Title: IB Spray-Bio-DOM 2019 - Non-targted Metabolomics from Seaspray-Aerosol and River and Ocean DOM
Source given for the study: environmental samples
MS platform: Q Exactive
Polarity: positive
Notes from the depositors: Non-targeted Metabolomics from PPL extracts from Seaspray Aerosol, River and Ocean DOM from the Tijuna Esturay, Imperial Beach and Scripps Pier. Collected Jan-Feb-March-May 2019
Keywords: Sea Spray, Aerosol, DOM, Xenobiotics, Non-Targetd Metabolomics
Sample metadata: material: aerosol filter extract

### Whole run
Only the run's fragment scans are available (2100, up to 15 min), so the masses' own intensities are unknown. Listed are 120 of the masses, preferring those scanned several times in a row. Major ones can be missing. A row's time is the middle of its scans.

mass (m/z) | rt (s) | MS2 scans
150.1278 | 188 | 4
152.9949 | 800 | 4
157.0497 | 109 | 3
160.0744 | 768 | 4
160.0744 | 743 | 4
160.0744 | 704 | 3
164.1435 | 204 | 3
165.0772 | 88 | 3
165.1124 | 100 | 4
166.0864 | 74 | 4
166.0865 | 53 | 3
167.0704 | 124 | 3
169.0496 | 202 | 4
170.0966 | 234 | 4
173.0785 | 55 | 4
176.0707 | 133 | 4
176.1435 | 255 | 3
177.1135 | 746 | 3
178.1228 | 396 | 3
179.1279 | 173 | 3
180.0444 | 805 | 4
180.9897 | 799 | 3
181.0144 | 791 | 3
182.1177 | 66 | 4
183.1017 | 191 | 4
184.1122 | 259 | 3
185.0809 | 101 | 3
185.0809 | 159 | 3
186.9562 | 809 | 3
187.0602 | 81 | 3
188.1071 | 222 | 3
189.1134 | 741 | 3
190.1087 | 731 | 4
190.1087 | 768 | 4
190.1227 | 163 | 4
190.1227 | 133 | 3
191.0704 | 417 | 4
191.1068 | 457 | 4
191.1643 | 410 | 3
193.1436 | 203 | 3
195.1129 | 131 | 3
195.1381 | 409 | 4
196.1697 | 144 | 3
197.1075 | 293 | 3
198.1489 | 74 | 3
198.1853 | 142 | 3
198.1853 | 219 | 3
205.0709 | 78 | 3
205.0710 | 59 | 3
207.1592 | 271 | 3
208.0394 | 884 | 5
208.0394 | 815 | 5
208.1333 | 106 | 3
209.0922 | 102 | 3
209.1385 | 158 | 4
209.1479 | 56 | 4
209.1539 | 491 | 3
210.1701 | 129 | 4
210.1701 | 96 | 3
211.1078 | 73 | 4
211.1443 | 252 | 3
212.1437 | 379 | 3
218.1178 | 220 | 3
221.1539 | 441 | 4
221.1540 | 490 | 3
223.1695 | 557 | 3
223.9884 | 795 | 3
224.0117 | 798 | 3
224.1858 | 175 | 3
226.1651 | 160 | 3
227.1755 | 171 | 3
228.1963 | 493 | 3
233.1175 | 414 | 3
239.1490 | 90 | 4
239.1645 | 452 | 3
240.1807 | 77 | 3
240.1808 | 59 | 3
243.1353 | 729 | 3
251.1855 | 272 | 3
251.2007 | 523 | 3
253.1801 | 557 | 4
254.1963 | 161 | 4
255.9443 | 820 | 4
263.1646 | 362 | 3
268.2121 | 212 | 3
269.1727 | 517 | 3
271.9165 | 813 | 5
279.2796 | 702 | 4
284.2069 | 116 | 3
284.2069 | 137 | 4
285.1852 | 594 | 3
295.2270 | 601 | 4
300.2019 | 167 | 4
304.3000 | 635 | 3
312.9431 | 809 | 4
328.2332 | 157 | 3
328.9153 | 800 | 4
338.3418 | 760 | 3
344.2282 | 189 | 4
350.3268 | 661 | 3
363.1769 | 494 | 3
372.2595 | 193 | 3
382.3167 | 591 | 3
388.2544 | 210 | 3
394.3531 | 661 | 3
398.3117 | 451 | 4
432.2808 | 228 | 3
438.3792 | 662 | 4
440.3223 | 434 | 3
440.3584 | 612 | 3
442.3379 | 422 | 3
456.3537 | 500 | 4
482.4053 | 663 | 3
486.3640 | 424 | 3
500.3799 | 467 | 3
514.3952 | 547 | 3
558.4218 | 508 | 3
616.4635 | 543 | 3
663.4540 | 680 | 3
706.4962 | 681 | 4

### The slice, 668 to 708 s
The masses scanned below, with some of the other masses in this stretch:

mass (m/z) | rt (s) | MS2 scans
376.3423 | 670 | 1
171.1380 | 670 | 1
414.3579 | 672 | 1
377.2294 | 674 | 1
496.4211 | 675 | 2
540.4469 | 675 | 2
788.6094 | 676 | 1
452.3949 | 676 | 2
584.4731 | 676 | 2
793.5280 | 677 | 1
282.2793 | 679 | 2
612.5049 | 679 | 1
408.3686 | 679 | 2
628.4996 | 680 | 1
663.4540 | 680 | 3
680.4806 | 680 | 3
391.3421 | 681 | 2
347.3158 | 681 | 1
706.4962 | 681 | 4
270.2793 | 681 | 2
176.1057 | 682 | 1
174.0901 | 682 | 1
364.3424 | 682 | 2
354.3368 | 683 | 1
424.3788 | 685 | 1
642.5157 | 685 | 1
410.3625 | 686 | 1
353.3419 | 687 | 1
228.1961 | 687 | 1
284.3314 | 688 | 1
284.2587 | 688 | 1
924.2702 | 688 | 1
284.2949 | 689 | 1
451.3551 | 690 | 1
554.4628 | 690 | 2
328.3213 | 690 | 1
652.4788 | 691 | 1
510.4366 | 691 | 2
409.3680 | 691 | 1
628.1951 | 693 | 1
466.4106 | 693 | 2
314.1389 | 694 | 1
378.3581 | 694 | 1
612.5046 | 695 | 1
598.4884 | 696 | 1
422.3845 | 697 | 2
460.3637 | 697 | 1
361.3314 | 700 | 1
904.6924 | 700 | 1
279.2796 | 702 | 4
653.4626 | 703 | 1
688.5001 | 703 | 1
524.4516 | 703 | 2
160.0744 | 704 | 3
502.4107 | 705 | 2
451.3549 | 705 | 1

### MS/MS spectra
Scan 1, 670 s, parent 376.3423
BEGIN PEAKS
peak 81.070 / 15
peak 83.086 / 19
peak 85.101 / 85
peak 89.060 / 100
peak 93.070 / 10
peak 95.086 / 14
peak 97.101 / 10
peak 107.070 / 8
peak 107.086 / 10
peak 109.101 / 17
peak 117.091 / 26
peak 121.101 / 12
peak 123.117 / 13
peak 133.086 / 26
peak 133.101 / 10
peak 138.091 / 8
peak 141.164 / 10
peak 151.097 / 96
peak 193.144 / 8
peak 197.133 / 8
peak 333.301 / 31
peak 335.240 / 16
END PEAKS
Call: Ion formula probably C21H46NO4+.
Peak formulas, by exact mass: 81.070 C6H9+ | 83.086 C6H11+ | 85.101 C6H13+ | 93.070 C7H9+ | 95.086 C7H11+ | 97.101 C7H13+ | 107.070 C4H11O3+ | 107.086 C8H11+ | 109.101 C8H13+ | 117.091 C6H13O2+ | 123.117 C9H15+ | 133.101 C10H13+ | 141.164 C10H21+ | 151.097 C6H15O4+ | 193.144 C9H21O4+ (loss of C12H25N)

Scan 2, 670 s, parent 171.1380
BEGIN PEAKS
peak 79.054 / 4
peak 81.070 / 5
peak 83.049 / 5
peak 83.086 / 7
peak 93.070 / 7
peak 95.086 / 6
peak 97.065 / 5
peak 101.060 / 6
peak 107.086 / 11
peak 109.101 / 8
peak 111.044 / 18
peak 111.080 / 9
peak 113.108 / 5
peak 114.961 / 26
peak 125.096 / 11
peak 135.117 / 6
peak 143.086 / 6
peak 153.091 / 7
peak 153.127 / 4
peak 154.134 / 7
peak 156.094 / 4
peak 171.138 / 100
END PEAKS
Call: C10H19O2+; most likely C10H18O2 as [M+H]+. No structure assigned.
Peak formulas, by exact mass: 79.054 C6H7+ | 81.070 C6H9+ (loss of C4H10O2) | 83.049 C5H7O+ (loss of C5H12O) | 83.086 C6H11+ (loss of C4H8O2) | 93.070 C7H9+ | 95.086 C7H11+ (loss of C3H8O2) | 97.065 C6H9O+ (loss of C4H10O) | 101.060 C5H9O2+ (loss of C5H10) | 107.086 C8H11+ | 109.101 C8H13+ (loss of C2H6O2) | 111.080 C7H11O+ (loss of C3H8O) | 125.096 C8H13O+ (loss of C2H6O) | 135.117 C10H15+ (loss of 2 H2O) | 153.127 C10H17O+ (loss of H2O) | 171.138 precursor

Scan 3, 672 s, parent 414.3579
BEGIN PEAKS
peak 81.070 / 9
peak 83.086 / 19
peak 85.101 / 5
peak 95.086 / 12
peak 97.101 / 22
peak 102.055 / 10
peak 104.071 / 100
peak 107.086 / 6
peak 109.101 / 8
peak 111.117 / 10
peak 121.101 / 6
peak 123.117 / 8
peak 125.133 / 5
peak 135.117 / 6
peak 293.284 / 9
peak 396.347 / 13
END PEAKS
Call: Composition C24H48NO4+; not identified further. Likely class: Carboxylic acids and derivatives.
Peak formulas, by exact mass: 81.070 C6H9+ | 83.086 C6H11+ | 85.101 C6H13+ | 95.086 C7H11+ | 97.101 C7H13+ | 102.055 C4H8NO2+ | 104.071 C4H10NO2+ | 107.086 C8H11+ | 109.101 C8H13+ | 111.117 C8H15+ | 123.117 C9H15+ | 125.133 C9H17+ | 135.117 C10H15+ | 293.284 C20H37O+ (loss of C4H11NO3) | 396.347 C24H46NO3+ (loss of H2O)

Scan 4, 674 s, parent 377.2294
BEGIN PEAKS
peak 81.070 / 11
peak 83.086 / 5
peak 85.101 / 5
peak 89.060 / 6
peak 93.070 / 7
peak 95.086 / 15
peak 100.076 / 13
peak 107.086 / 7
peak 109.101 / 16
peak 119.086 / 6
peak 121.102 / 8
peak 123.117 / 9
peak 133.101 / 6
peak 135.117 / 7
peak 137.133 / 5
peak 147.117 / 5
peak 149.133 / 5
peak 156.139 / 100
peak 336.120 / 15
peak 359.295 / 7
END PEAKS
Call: Small ions: 156.139 C9H18NO+, 149.133 C11H17+, 147.117 C11H15+, 135.117 C10H15+, 133.101 C10H13+, 123.117 C9H15+, 119.086 C9H11+, 109.101 C8H13+, 107.086 C8H11+, 100.076 C5H10NO+, 95.086 C7H11+, 93.070 C7H9+, 89.060 C4H9O2+, 85.101 C6H13+, 83.086 C6H11+, 81.070 C6H9+.

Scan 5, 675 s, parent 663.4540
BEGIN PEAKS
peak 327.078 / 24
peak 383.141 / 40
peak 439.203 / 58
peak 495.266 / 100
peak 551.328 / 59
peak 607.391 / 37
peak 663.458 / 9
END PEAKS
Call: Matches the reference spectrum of Tris(2,4-di-tert-butylphenyl)phosphate. Formula C42H63O4P, ion [M+H]+, structure c1(OP(=O)(Oc2ccc(C(C)(C)C)cc2C(C)(C)C)Oc2ccc(C(C)(C)C)cc2C(C)(C)C)ccc(C(C)(C)C)cc1C(C)(C)C. Class: Organic phosphoric acids and derivatives.
Peak formulas, by exact mass: 383.141 C22H24O4P+ | 439.203 C26H32O4P+ | 495.266 C30H40O4P+ (loss of C12H24) | 551.328 C34H48O4P+ (loss of C8H16) | 607.391 C38H56O4P+ (loss of C4H8) | 663.458 precursor

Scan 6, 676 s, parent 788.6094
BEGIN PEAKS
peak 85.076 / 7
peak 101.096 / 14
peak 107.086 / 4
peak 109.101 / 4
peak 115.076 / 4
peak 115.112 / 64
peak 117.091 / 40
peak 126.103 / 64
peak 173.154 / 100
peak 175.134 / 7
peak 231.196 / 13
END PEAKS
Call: C40H86NO13+; most likely C40H82O13 as [M+NH4]+. No structure assigned. Likely class: Organooxygen compounds.
Peak formulas, by exact mass: 101.096 C6H13O+ | 107.086 C8H11+ | 109.101 C8H13+ | 115.076 C6H11O2+ | 115.112 C7H15O+ | 117.091 C6H13O2+ | 173.154 C10H21O2+ | 175.134 C9H19O3+ | 231.196 C13H27O3+
Possible structures for C40H82O13 [M+NH4]+ (probability): 49% CCCCOCC(C)OCC(C)OCC(C)OCC(C)OCC(C)OCC(C)OCC(C)OCC(C)OCC(C)OCC(C)OCC(C)OCC(C)O | 15% CCCCOC(C)COC(C)COC(C)COC(C)COC(C)COC(C)COC(C)COC(C)COC(C)COC(C)COC(C)COC(C)CO | 36% not listed

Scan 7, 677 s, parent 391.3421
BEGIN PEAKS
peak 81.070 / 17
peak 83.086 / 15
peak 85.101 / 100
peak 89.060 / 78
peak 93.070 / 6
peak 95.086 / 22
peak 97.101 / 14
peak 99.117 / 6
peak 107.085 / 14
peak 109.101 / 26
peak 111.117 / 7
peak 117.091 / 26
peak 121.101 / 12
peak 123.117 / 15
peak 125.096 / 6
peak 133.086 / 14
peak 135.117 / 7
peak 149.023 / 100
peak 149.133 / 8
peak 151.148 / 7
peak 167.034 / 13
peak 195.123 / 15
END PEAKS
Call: C22H47O5+; most likely C22H46O5 as [M+H]+. No structure assigned. Likely class: Organooxygen compounds.
Peak formulas, by exact mass: 81.070 C6H9+ | 83.086 C6H11+ | 85.101 C6H13+ | 93.070 C7H9+ | 95.086 C7H11+ | 97.101 C7H13+ | 99.117 C7H15+ | 107.085 C8H11+ | 109.101 C8H13+ | 111.117 C8H15+ | 117.091 C6H13O2+ | 123.117 C9H15+ | 125.096 C8H13O+ | 135.117 C10H15+ | 149.133 C11H17+ | 151.148 C11H19+ | 195.123 C8H19O5+ (loss of C14H28)
Possible structures for C22H46O5 [M+H]+ (probability): 8% 2-[2-[2-(2-tetradecoxyethoxy)ethoxy]ethoxy]ethanol, CCCCCCCCCCCCCCOCCOCCOCCOCCO | 4% CCCCCCCCCCOCC(C)OCC(C)OCC(C)OCC(C)O | 88% not listed

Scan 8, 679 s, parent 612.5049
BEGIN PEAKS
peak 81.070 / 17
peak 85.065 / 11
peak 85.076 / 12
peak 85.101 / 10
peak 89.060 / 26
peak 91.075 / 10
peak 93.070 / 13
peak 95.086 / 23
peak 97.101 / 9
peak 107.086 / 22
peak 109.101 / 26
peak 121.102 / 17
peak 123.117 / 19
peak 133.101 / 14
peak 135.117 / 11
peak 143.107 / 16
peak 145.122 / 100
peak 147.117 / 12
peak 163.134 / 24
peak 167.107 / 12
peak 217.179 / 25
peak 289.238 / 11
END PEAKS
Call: C32H70NO9+; most likely C32H66O9 as [M+NH4]+. No structure assigned.
Peak formulas, by exact mass: 81.070 C6H9+ | 85.065 C5H9O+ | 85.101 C6H13+ | 91.075 C4H11O2+ | 93.070 C7H9+ | 95.086 C7H11+ | 97.101 C7H13+ | 107.086 C8H11+ | 109.101 C8H13+ | 123.117 C9H15+ | 133.101 C10H13+ | 135.117 C10H15+ | 143.107 C8H15O2+ | 145.122 C8H17O2+ | 147.117 C11H15+ | 163.134 C8H19O3+ | 167.107 C10H15O2+ | 217.179 C12H25O3+ | 289.238 C16H33O4+
Possible structures for C32H66O9 [M+NH4]+ (probability): 14% CCC(O)COC(CC)COC(CC)COC(CC)COC(CC)COC(CC)COC(CC)COC(CC)CO | 13% OCCCCOCCCCOCCCCOCCCCOCCCCOCCCCOCCCCOCCCCO | 73% not listed

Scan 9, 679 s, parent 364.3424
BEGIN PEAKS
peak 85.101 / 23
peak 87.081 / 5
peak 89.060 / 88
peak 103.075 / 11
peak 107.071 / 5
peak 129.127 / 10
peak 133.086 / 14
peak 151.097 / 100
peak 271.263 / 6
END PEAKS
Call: [M+NH4]+ of C20H42O4; a weak lead is 2-[2-(2-tetradecoxyethoxy)ethoxy]ethanol, CCCCCCCCCCCCCCOCCOCCOCCO or something close to it. Likely class: Organooxygen compounds.
Peak formulas, by exact mass: 85.101 C6H13+ | 87.081 C5H11O+ | 103.075 C5H11O2+ | 107.071 C4H11O3+ | 129.127 C8H17O+ | 151.097 C6H15O4+ | 271.263 C17H35O2+
Possible structures for C20H42O4 [M+NH4]+ (probability): 44% 2-[2-(2-tetradecoxyethoxy)ethoxy]ethanol, CCCCCCCCCCCCCCOCCOCCOCCO | 56% not listed

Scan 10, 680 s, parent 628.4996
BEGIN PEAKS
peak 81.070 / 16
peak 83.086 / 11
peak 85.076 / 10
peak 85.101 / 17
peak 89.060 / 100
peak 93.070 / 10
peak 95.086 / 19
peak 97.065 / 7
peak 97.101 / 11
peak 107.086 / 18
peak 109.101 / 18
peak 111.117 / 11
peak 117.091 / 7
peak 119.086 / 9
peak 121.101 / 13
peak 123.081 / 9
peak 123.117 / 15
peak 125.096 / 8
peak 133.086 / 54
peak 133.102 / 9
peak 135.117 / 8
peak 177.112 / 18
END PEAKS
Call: C32H70NO10+; most likely C32H66O10 as [M+NH4]+. No structure assigned. Likely class: Organooxygen compounds. A better scan would help confirm this.
Peak formulas, by exact mass: 81.070 C6H9+ | 83.086 C6H11+ | 85.101 C6H13+ | 89.060 C4H9O2+ | 93.070 C7H9+ | 95.086 C7H11+ | 97.065 C6H9O+ | 97.101 C7H13+ | 107.086 C8H11+ | 109.101 C8H13+ | 111.117 C8H15+ | 117.091 C6H13O2+ | 119.086 C9H11+ | 123.081 C8H11O+ | 123.117 C9H15+ | 125.096 C8H13O+ | 133.086 C6H13O3+ | 133.102 C10H13+ | 135.117 C10H15+ | 177.112 C8H17O4+
Possible structures for C32H66O10 [M+NH4]+ (probability): 45% CCCCCCCCCCCCCCOCCOCCOCCOCCOCCOCCOCCOCCOCCO | 55% not listed

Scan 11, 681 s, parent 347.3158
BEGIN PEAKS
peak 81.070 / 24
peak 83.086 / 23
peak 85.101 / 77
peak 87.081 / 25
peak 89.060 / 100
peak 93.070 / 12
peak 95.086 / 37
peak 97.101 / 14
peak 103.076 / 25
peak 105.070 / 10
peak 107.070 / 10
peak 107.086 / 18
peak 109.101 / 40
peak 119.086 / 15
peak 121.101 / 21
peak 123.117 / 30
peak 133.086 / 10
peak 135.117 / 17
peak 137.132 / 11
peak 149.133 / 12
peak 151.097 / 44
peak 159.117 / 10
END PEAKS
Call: Comes out with scan 9, and the two masses fit one molecule, C20H42O4, as [M+NH4]+ there and [M+H]+ here. So this ion is probably C20H43O4+.
Peak formulas, by exact mass: 81.070 C6H9+ | 83.086 C6H11+ | 85.101 C6H13+ | 87.081 C5H11O+ | 93.070 C7H9+ | 95.086 C7H11+ | 97.101 C7H13+ | 103.076 C5H11O2+ | 105.070 C8H9+ | 107.070 C4H11O3+ | 107.086 C8H11+ | 109.101 C8H13+ | 119.086 C9H11+ | 123.117 C9H15+ | 135.117 C10H15+ | 137.132 C10H17+ | 149.133 C11H17+ | 151.097 C6H15O4+ (loss of C14H28)
Possible structures for C20H42O4 [M+H]+ (probability): 8% 1-O-(2R-methoxy-hexadecyl)-glycerol, CCCCCCCCCCCCCCC(COCC(O)CO)OC | 4% icosane-1,2,3,4-tetrol, CCCCCCCCCCCCCCCCC(O)C(O)C(O)CO | 3% 1-[2-(2-hydroxyethoxy)ethoxy]hexadecan-2-ol, CCCCCCCCCCCCCCC(O)COCCOCCO | 3% 3-(1-methoxyhexadecoxy)propane-1,2-diol, CCCCCCCCCCCCCCCC(OC)OCC(O)CO | 82% not listed

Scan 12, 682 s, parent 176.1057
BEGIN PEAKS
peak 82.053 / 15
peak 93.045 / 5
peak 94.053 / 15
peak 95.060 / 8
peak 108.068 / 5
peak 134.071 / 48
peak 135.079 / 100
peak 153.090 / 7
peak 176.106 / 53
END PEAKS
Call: Small ions: 134.071 C7H8N3+.

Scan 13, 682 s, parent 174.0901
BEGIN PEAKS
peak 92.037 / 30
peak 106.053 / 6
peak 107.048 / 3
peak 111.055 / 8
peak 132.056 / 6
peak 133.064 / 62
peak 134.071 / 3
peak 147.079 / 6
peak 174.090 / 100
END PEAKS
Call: Small ions: 132.056 C7H6N3+.

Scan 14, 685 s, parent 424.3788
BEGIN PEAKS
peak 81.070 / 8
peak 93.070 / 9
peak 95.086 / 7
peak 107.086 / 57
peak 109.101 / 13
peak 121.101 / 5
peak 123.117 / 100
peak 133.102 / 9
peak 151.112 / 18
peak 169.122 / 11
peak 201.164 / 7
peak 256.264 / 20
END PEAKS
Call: C26H50NO3+; most likely C26H49NO3 as [M+H]+. No structure assigned.
Peak formulas, by exact mass: 81.070 C6H9+ | 93.070 C7H9+ | 95.086 C7H11+ | 107.086 C8H11+ | 109.101 C8H13+ | 123.117 C9H15+ | 133.102 C10H13+ | 151.112 C10H15O+ | 169.122 C10H17O2+ | 201.164 C15H21+ | 256.264 C16H34NO+ (loss of C10H16O2)

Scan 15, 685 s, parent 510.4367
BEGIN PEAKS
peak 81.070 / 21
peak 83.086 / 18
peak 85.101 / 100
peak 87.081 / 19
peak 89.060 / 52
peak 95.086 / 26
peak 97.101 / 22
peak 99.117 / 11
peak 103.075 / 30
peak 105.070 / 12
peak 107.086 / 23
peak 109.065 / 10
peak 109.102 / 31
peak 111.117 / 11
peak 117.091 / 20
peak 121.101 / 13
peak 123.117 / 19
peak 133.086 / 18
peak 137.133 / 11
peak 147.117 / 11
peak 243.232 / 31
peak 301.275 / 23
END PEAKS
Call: C27H60NO7+; most likely C27H56O7 as [M+NH4]+. No structure assigned. Likely class: Organooxygen compounds. A better scan would help confirm this.
Peak formulas, by exact mass: 81.070 C6H9+ | 83.086 C6H11+ | 85.101 C6H13+ | 87.081 C5H11O+ | 95.086 C7H11+ | 97.101 C7H13+ | 99.117 C7H15+ | 103.075 C5H11O2+ | 105.070 C8H9+ | 107.086 C8H11+ | 109.065 C7H9O+ | 109.102 C8H13+ | 111.117 C8H15+ | 117.091 C6H13O2+ | 123.117 C9H15+ | 137.133 C10H17+ | 147.117 C11H15+ | 243.232 C15H31O2+
Possible structures for C27H56O7 [M+NH4]+ (probability): 45% CCCCCCCCCCCCCCCOCCOCCOCCOCCOCCOCCO | 55% not listed

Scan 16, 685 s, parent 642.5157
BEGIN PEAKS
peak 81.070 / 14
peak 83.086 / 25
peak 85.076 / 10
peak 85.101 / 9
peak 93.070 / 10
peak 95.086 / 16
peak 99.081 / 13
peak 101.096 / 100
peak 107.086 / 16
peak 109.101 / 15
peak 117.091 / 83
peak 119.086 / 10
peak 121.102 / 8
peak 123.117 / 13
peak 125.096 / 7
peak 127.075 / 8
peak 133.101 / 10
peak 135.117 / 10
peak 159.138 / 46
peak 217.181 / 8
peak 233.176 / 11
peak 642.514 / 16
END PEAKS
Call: C33H72NO10+; most likely C33H68O10 as [M+NH4]+. No structure assigned.
Peak formulas, by exact mass: 81.070 C6H9+ | 83.086 C6H11+ | 85.101 C6H13+ | 93.070 C7H9+ | 95.086 C7H11+ | 99.081 C6H11O+ | 101.096 C6H13O+ | 107.086 C8H11+ | 109.101 C8H13+ | 117.091 C6H13O2+ | 119.086 C9H11+ | 123.117 C9H15+ | 125.096 C8H13O+ | 127.075 C7H11O2+ | 133.101 C10H13+ | 135.117 C10H15+ | 159.138 C9H19O2+ | 217.181 C12H25O3+ | 233.176 C12H25O4+ | 642.514 precursor

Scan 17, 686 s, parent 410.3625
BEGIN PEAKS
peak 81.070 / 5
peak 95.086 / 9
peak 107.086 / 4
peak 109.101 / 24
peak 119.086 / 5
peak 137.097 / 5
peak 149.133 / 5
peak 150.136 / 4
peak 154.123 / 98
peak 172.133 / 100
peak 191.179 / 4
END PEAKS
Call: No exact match. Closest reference: GABA-C16:0, CCCCCCCCCCCCCCCC(=O)NCCCC(=O)O ([M+H]+ 342.3003), shifted by +68.0626 (+C5H8). That gives C25H47NO3 ([M+H]+). The link is tentative.
Peak formulas, by exact mass: 81.070 C6H9+ | 95.086 C7H11+ | 109.101 C8H13+ | 149.133 C11H17+ | 154.123 C9H16NO+ | 172.133 C9H18NO2+ | 191.179 C14H23+

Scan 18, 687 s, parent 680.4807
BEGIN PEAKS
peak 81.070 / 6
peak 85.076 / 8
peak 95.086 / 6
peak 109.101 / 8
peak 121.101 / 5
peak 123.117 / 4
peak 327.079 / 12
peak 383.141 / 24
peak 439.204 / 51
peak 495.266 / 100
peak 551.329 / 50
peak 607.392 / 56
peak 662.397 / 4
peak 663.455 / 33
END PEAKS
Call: Elutes with scan 5, and the two masses fit one molecule, C42H63O4P, as [M+H]+ there and [M+NH4]+ here. Likely Tris(2,4-di-tert-butylphenyl)phosphate, CC(C)(C)c1ccc(OP(=O)(Oc2ccc(C(C)(C)C)cc2C(C)(C)C)Oc2ccc(C(C)(C)C)cc2C(C)(C)C)c(C(C)(C)C)c1 (C42H63O4P, [M+NH4]+). Likely class: Organic phosphoric acids and derivatives.
Peak formulas, by exact mass: 81.070 C6H9+ | 95.086 C7H11+ | 109.101 C8H13+ | 123.117 C9H15+ | 327.079 C18H16O4P+ | 383.141 C22H24O4P+ | 439.204 C26H32O4P+ | 495.266 C30H40O4P+ (loss of C12H27N) | 551.329 C34H48O4P+ (loss of C8H19N) | 607.392 C38H56O4P+ (loss of C4H11N) | 663.455 C42H64O4P+ (loss of NH3)
Possible structures for C42H63O4P [M+NH4]+ (probability): 81% Tris(2,4-di-tert-butylphenyl)phosphate, CC(C)(C)c1ccc(OP(=O)(Oc2ccc(C(C)(C)C)cc2C(C)(C)C)Oc2ccc(C(C)(C)C)cc2C(C)(C)C)c(C(C)(C)C)c1 | 19% not listed

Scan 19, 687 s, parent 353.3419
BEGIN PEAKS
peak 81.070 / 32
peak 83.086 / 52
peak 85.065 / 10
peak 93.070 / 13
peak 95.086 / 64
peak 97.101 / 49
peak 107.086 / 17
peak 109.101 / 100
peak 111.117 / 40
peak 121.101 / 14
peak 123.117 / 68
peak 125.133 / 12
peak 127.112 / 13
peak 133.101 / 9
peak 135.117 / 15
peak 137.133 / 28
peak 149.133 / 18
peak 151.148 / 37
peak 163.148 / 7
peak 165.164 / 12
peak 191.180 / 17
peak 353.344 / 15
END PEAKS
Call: C23H45O2+; most likely C23H44O2 as [M+H]+. No structure assigned.
Peak formulas, by exact mass: 81.070 C6H9+ | 83.086 C6H11+ | 85.065 C5H9O+ | 93.070 C7H9+ | 95.086 C7H11+ | 97.101 C7H13+ | 107.086 C8H11+ | 109.101 C8H13+ | 111.117 C8H15+ | 123.117 C9H15+ | 125.133 C9H17+ | 127.112 C8H15O+ | 133.101 C10H13+ | 135.117 C10H15+ | 137.133 C10H17+ | 149.133 C11H17+ | 151.148 C11H19+ | 163.148 C12H19+ | 165.164 C12H21+ (loss of C11H24O2) | 191.180 C14H23+ | 353.344 precursor

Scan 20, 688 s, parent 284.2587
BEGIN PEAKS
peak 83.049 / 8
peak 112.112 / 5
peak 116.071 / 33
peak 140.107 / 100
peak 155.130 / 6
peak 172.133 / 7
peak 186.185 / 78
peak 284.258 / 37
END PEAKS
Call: C17H34NO2+; most likely C17H33NO2 as [M+H]+. No structure assigned.
Peak formulas, by exact mass: 83.049 C5H7O+ | 112.112 C7H14N+ (loss of C10H20O2) | 116.071 C5H10NO2+ (loss of C12H24) | 140.107 C8H14NO+ (loss of C9H20O) | 172.133 C9H18NO2+ (loss of C8H16) | 186.185 C11H24NO+ (loss of C6H10O) | 284.258 precursor
Possible structures for C17H33NO2 [M+H]+ (probability): 45% 2,2,6,6-tetramethyl-1-octoxypiperidin-4-one, CCCCCCCCON1C(C)(C)CC(=O)CC1(C)C | 3% 2,2,6,6-tetramethyl-1-octan-2-yloxypiperidin-4-one, CCCCCCC(C)ON1C(C)(C)CC(=O)CC1(C)C | 52% not listed

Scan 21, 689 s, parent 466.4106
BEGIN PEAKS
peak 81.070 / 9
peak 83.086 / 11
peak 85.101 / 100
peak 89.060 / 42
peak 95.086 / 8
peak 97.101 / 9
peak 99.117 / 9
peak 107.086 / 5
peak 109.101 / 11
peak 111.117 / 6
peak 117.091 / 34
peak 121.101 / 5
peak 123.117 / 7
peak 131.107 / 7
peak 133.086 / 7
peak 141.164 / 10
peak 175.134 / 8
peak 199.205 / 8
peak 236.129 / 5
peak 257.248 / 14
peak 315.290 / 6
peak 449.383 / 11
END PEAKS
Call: C25H56NO6+; most likely C25H52O6 as [M+NH4]+. No structure assigned. Likely class: Organooxygen compounds.
Peak formulas, by exact mass: 81.070 C6H9+ | 83.086 C6H11+ | 85.101 C6H13+ | 95.086 C7H11+ | 97.101 C7H13+ | 99.117 C7H15+ | 107.086 C8H11+ | 109.101 C8H13+ | 111.117 C8H15+ | 117.091 C6H13O2+ | 123.117 C9H15+ | 131.107 C7H15O2+ | 141.164 C10H21+ | 175.134 C9H19O3+ | 199.205 C13H27O+ | 449.383 C25H53O6+ (loss of NH3)
Possible structures for C25H52O6 [M+NH4]+ (probability): 19% CCCCCCCCCCOCC(C)OCC(C)OCC(C)OCC(C)OCC(C)O (in silico) | 4% CCCCCCCCCCOC(C)COC(C)COC(C)COC(C)COC(C)CO | 77% not listed

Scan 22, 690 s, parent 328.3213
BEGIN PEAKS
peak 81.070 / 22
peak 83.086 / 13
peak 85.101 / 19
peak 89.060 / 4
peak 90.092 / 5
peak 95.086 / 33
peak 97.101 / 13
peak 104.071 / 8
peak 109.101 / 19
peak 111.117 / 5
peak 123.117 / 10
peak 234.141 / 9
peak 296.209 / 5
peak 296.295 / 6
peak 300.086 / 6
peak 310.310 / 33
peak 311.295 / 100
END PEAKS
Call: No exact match. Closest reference: Heptadecanoyl Ethanolamide, CCCCCCCCCCCCCCCCC(=O)NCCO ([M+H]+ 314.3054), shifted by +14.0157 (+CH2). Likely C20H41NO2, observed as [M+H]+. The scaffold is a hypothesis.
Peak formulas, by exact mass: 81.070 C6H9+ | 83.086 C6H11+ | 85.101 C6H13+ | 95.086 C7H11+ | 97.101 C7H13+ | 109.101 C8H13+ | 111.117 C8H15+ | 123.117 C9H15+ | 296.295 C19H38NO+ (loss of CH4O) | 310.310 C20H40NO+ (loss of H2O) | 311.295 C20H39O2+ (loss of NH3)

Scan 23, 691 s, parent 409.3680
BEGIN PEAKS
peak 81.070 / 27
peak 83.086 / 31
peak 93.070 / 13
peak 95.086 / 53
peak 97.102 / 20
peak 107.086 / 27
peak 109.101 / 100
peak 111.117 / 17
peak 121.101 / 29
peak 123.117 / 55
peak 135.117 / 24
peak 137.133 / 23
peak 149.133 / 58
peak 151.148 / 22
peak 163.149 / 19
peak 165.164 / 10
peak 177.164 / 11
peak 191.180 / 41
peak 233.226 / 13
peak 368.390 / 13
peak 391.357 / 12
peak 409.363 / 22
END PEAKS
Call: Composition C26H49O3+; not identified further.
Peak formulas, by exact mass: 81.070 C6H9+ | 83.086 C6H11+ | 93.070 C7H9+ | 95.086 C7H11+ | 97.102 C7H13+ | 107.086 C8H11+ | 109.101 C8H13+ | 111.117 C8H15+ | 123.117 C9H15+ | 135.117 C10H15+ | 137.133 C10H17+ | 149.133 C11H17+ | 151.148 C11H19+ | 163.149 C12H19+ | 165.164 C12H21+ | 177.164 C13H21+ | 191.180 C14H23+ | 233.226 C17H29+ (loss of C9H20O3) | 391.357 C26H47O2+ (loss of H2O) | 409.363 precursor

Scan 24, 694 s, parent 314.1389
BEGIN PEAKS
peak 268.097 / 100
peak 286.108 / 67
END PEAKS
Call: [M+H]+ of C18H19NO4: Coumarin 314, CCOC(=O)c1cc2cc3c4c(c2oc1=O)CCCN4CCC3, or an isomer much like it. Likely class: Coumarins and derivatives.
Peak formulas, by exact mass: 268.097 C16H14NO3+ (loss of C2H6O) | 286.108 C16H16NO4+ (loss of C2H4)
Possible structures for C18H19NO4 [M+H]+ (probability): 45% Coumarin 314, CCOC(=O)c1cc2cc3c4c(c2oc1=O)CCCN4CCC3 | 55% not listed

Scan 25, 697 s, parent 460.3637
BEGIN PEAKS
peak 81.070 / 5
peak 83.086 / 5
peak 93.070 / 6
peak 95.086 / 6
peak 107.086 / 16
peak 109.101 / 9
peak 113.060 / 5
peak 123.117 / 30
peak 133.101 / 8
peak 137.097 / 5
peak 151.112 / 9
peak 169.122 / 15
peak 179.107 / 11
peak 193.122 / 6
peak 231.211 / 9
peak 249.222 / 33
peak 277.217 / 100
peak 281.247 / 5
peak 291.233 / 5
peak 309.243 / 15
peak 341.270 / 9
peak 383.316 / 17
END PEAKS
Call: Ion formula probably C25H50NO6+. This ion alone may not settle the call.
Peak formulas, by exact mass: 81.070 C6H9+ | 83.086 C6H11+ | 93.070 C7H9+ | 95.086 C7H11+ | 107.086 C8H11+ | 109.101 C8H13+ | 113.060 C6H9O2+ | 123.117 C9H15+ | 133.101 C10H13+ | 137.097 C9H13O+ | 151.112 C10H15O+ | 169.122 C10H17O2+ | 179.107 C11H15O2+ | 193.122 C12H17O2+ | 231.211 C17H27+ | 249.222 C17H29O+ | 281.247 C18H33O2+ (loss of C7H17NO4) | 341.270 C20H37O4+ (loss of C5H13NO2) | 383.316 C23H43O4+ (loss of C2H7NO2)

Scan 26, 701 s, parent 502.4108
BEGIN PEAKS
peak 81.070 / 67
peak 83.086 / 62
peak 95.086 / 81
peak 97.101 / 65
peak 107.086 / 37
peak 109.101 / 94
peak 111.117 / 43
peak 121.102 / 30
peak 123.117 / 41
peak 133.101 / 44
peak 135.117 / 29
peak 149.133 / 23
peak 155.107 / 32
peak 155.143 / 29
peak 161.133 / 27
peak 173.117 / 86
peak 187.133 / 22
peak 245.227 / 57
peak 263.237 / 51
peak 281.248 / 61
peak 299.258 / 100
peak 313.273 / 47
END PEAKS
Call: C28H56NO6+; most likely C28H52O6 as [M+NH4]+. No structure assigned.
Peak formulas, by exact mass: 81.070 C6H9+ | 83.086 C6H11+ | 95.086 C7H11+ | 97.101 C7H13+ | 107.086 C8H11+ | 109.101 C8H13+ | 111.117 C8H15+ | 123.117 C9H15+ | 133.101 C10H13+ | 135.117 C10H15+ | 149.133 C11H17+ | 155.107 C9H15O2+ | 155.143 C10H19O+ | 161.133 C12H17+ | 173.117 C9H17O3+ | 187.133 C10H19O3+ | 245.227 C18H29+ | 263.237 C18H31O+ | 281.248 C18H33O2+ | 299.258 C18H35O3+ | 313.273 C19H37O3+ (loss of C9H19NO3)

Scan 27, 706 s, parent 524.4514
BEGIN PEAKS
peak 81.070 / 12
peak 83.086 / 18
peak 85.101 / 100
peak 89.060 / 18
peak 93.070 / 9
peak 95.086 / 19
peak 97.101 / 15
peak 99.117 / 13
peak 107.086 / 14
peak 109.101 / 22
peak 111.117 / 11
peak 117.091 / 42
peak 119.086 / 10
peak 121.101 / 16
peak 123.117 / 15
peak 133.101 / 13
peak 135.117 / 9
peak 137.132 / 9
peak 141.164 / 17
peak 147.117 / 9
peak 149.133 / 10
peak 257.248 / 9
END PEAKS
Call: C28H62NO7+; most likely C28H58O7 as [M+NH4]+. No structure assigned. Likely class: Organooxygen compounds.
Peak formulas, by exact mass: 81.070 C6H9+ | 83.086 C6H11+ | 85.101 C6H13+ | 93.070 C7H9+ | 95.086 C7H11+ | 97.101 C7H13+ | 99.117 C7H15+ | 107.086 C8H11+ | 109.101 C8H13+ | 111.117 C8H15+ | 117.091 C6H13O2+ | 119.086 C9H11+ | 123.117 C9H15+ | 133.101 C10H13+ | 135.117 C10H15+ | 137.132 C10H17+ | 141.164 C10H21+ | 147.117 C11H15+ | 149.133 C11H17+ | 257.248 C16H33O2+
Possible structures for C28H58O7 [M+NH4]+ (probability): 15% CCCCCCCCCCOCC(C)OCC(C)OCC(C)OCC(C)OCC(C)OCC(C)O (in silico) | 85% not listed

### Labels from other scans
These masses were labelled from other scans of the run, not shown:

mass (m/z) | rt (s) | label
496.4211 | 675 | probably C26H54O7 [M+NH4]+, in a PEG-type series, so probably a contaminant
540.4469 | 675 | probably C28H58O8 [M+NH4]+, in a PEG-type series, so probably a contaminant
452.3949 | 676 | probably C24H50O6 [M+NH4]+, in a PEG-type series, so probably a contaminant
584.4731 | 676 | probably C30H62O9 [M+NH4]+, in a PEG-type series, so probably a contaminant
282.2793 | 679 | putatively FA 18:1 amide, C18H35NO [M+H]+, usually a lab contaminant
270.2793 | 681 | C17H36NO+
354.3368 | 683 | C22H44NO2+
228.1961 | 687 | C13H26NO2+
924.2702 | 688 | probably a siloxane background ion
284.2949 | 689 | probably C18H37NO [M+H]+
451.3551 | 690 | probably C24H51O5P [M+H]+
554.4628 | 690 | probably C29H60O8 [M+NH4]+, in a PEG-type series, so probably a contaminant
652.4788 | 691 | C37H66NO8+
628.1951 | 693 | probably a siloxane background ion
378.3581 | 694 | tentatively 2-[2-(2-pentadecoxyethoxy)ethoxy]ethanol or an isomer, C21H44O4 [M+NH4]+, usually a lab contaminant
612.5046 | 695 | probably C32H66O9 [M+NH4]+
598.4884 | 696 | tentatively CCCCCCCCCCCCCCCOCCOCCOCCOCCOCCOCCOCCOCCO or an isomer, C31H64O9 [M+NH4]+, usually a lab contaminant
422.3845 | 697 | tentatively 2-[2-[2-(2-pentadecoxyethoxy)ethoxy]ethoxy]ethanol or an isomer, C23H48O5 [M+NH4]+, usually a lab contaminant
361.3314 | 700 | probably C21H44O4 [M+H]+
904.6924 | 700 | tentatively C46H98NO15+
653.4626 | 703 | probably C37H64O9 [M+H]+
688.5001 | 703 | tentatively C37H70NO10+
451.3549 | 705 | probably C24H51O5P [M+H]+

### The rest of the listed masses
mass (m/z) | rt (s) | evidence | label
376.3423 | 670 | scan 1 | tentatively C21H46NO4+
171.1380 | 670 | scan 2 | probably C10H18O2 [M+H]+
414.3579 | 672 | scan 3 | C24H48NO4+
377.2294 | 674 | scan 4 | unassigned
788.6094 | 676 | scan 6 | probably C40H82O13 [M+NH4]+
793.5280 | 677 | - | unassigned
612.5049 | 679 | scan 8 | probably C32H66O9 [M+NH4]+
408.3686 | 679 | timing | probably [M+NH4]+ of the molecule that gives 391.3421 (C22H46O5)
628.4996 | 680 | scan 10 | probably C32H66O10 [M+NH4]+, in a PEG-type series, so probably a contaminant
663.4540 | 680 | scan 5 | putatively Tris(2,4-di-tert-butylphenyl)phosphate, C42H63O4P [M+H]+, usually a lab contaminant
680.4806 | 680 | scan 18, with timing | probably [M+NH4]+ of the molecule that gives 663.4540 (putatively Tris(2,4-di-tert-butylphenyl)phosphate), usually a lab contaminant
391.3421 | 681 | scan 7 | probably C22H46O5 [M+H]+
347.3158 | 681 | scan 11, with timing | probably [M+H]+ of the molecule that gives 364.3424 (tentatively 2-[2-(2-tetradecoxyethoxy)ethoxy]ethanol or an isomer), usually a lab contaminant
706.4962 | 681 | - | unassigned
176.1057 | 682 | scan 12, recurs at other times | unassigned (perhaps background, or a peak's tail)
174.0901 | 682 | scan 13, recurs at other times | unassigned (perhaps background, or a peak's tail)
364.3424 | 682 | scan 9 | tentatively 2-[2-(2-tetradecoxyethoxy)ethoxy]ethanol or an isomer, C20H42O4 [M+NH4]+, usually a lab contaminant
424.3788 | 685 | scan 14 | probably C26H49NO3 [M+H]+
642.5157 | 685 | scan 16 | probably C33H68O10 [M+NH4]+, in a PEG-type series, so probably a contaminant
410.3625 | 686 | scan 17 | probably C25H47NO3 [M+H]+
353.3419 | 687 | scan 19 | probably C23H44O2 [M+H]+
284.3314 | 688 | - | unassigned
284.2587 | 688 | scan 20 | probably C17H33NO2 [M+H]+
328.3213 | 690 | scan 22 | probably C20H41NO2 [M+H]+
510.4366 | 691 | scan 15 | probably C27H56O7 [M+NH4]+, in a PEG-type series, so probably a contaminant
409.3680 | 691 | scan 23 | C26H49O3+
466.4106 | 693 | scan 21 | probably C25H52O6 [M+NH4]+, in a PEG-type series, so probably a contaminant
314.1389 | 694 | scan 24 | Coumarin 314 or an isomer, C18H19NO4 [M+H]+, usually a lab contaminant
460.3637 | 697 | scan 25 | tentatively C25H50NO6+
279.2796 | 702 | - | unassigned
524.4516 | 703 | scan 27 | probably C28H58O7 [M+NH4]+
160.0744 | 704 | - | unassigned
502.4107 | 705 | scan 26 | probably C28H52O6 [M+NH4]+

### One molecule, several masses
- At 680 s, 2 masses probably come from one molecule, putatively Tris(2,4-di-tert-butylphenyl)phosphate (C42H63O4P), usually a lab contaminant: 663.4540 [M+H]+ and 680.4806 [M+NH4]+.
- At 681 s, 2 masses probably come from one molecule, C22H46O5: 391.3421 [M+H]+ and 408.3686 [M+NH4]+.
- At 682 s, 2 masses probably come from one molecule, tentatively 2-[2-(2-tetradecoxyethoxy)ethoxy]ethanol or an isomer (C20H42O4), usually a lab contaminant: 364.3424 [M+NH4]+ and 347.3158 [M+H]+.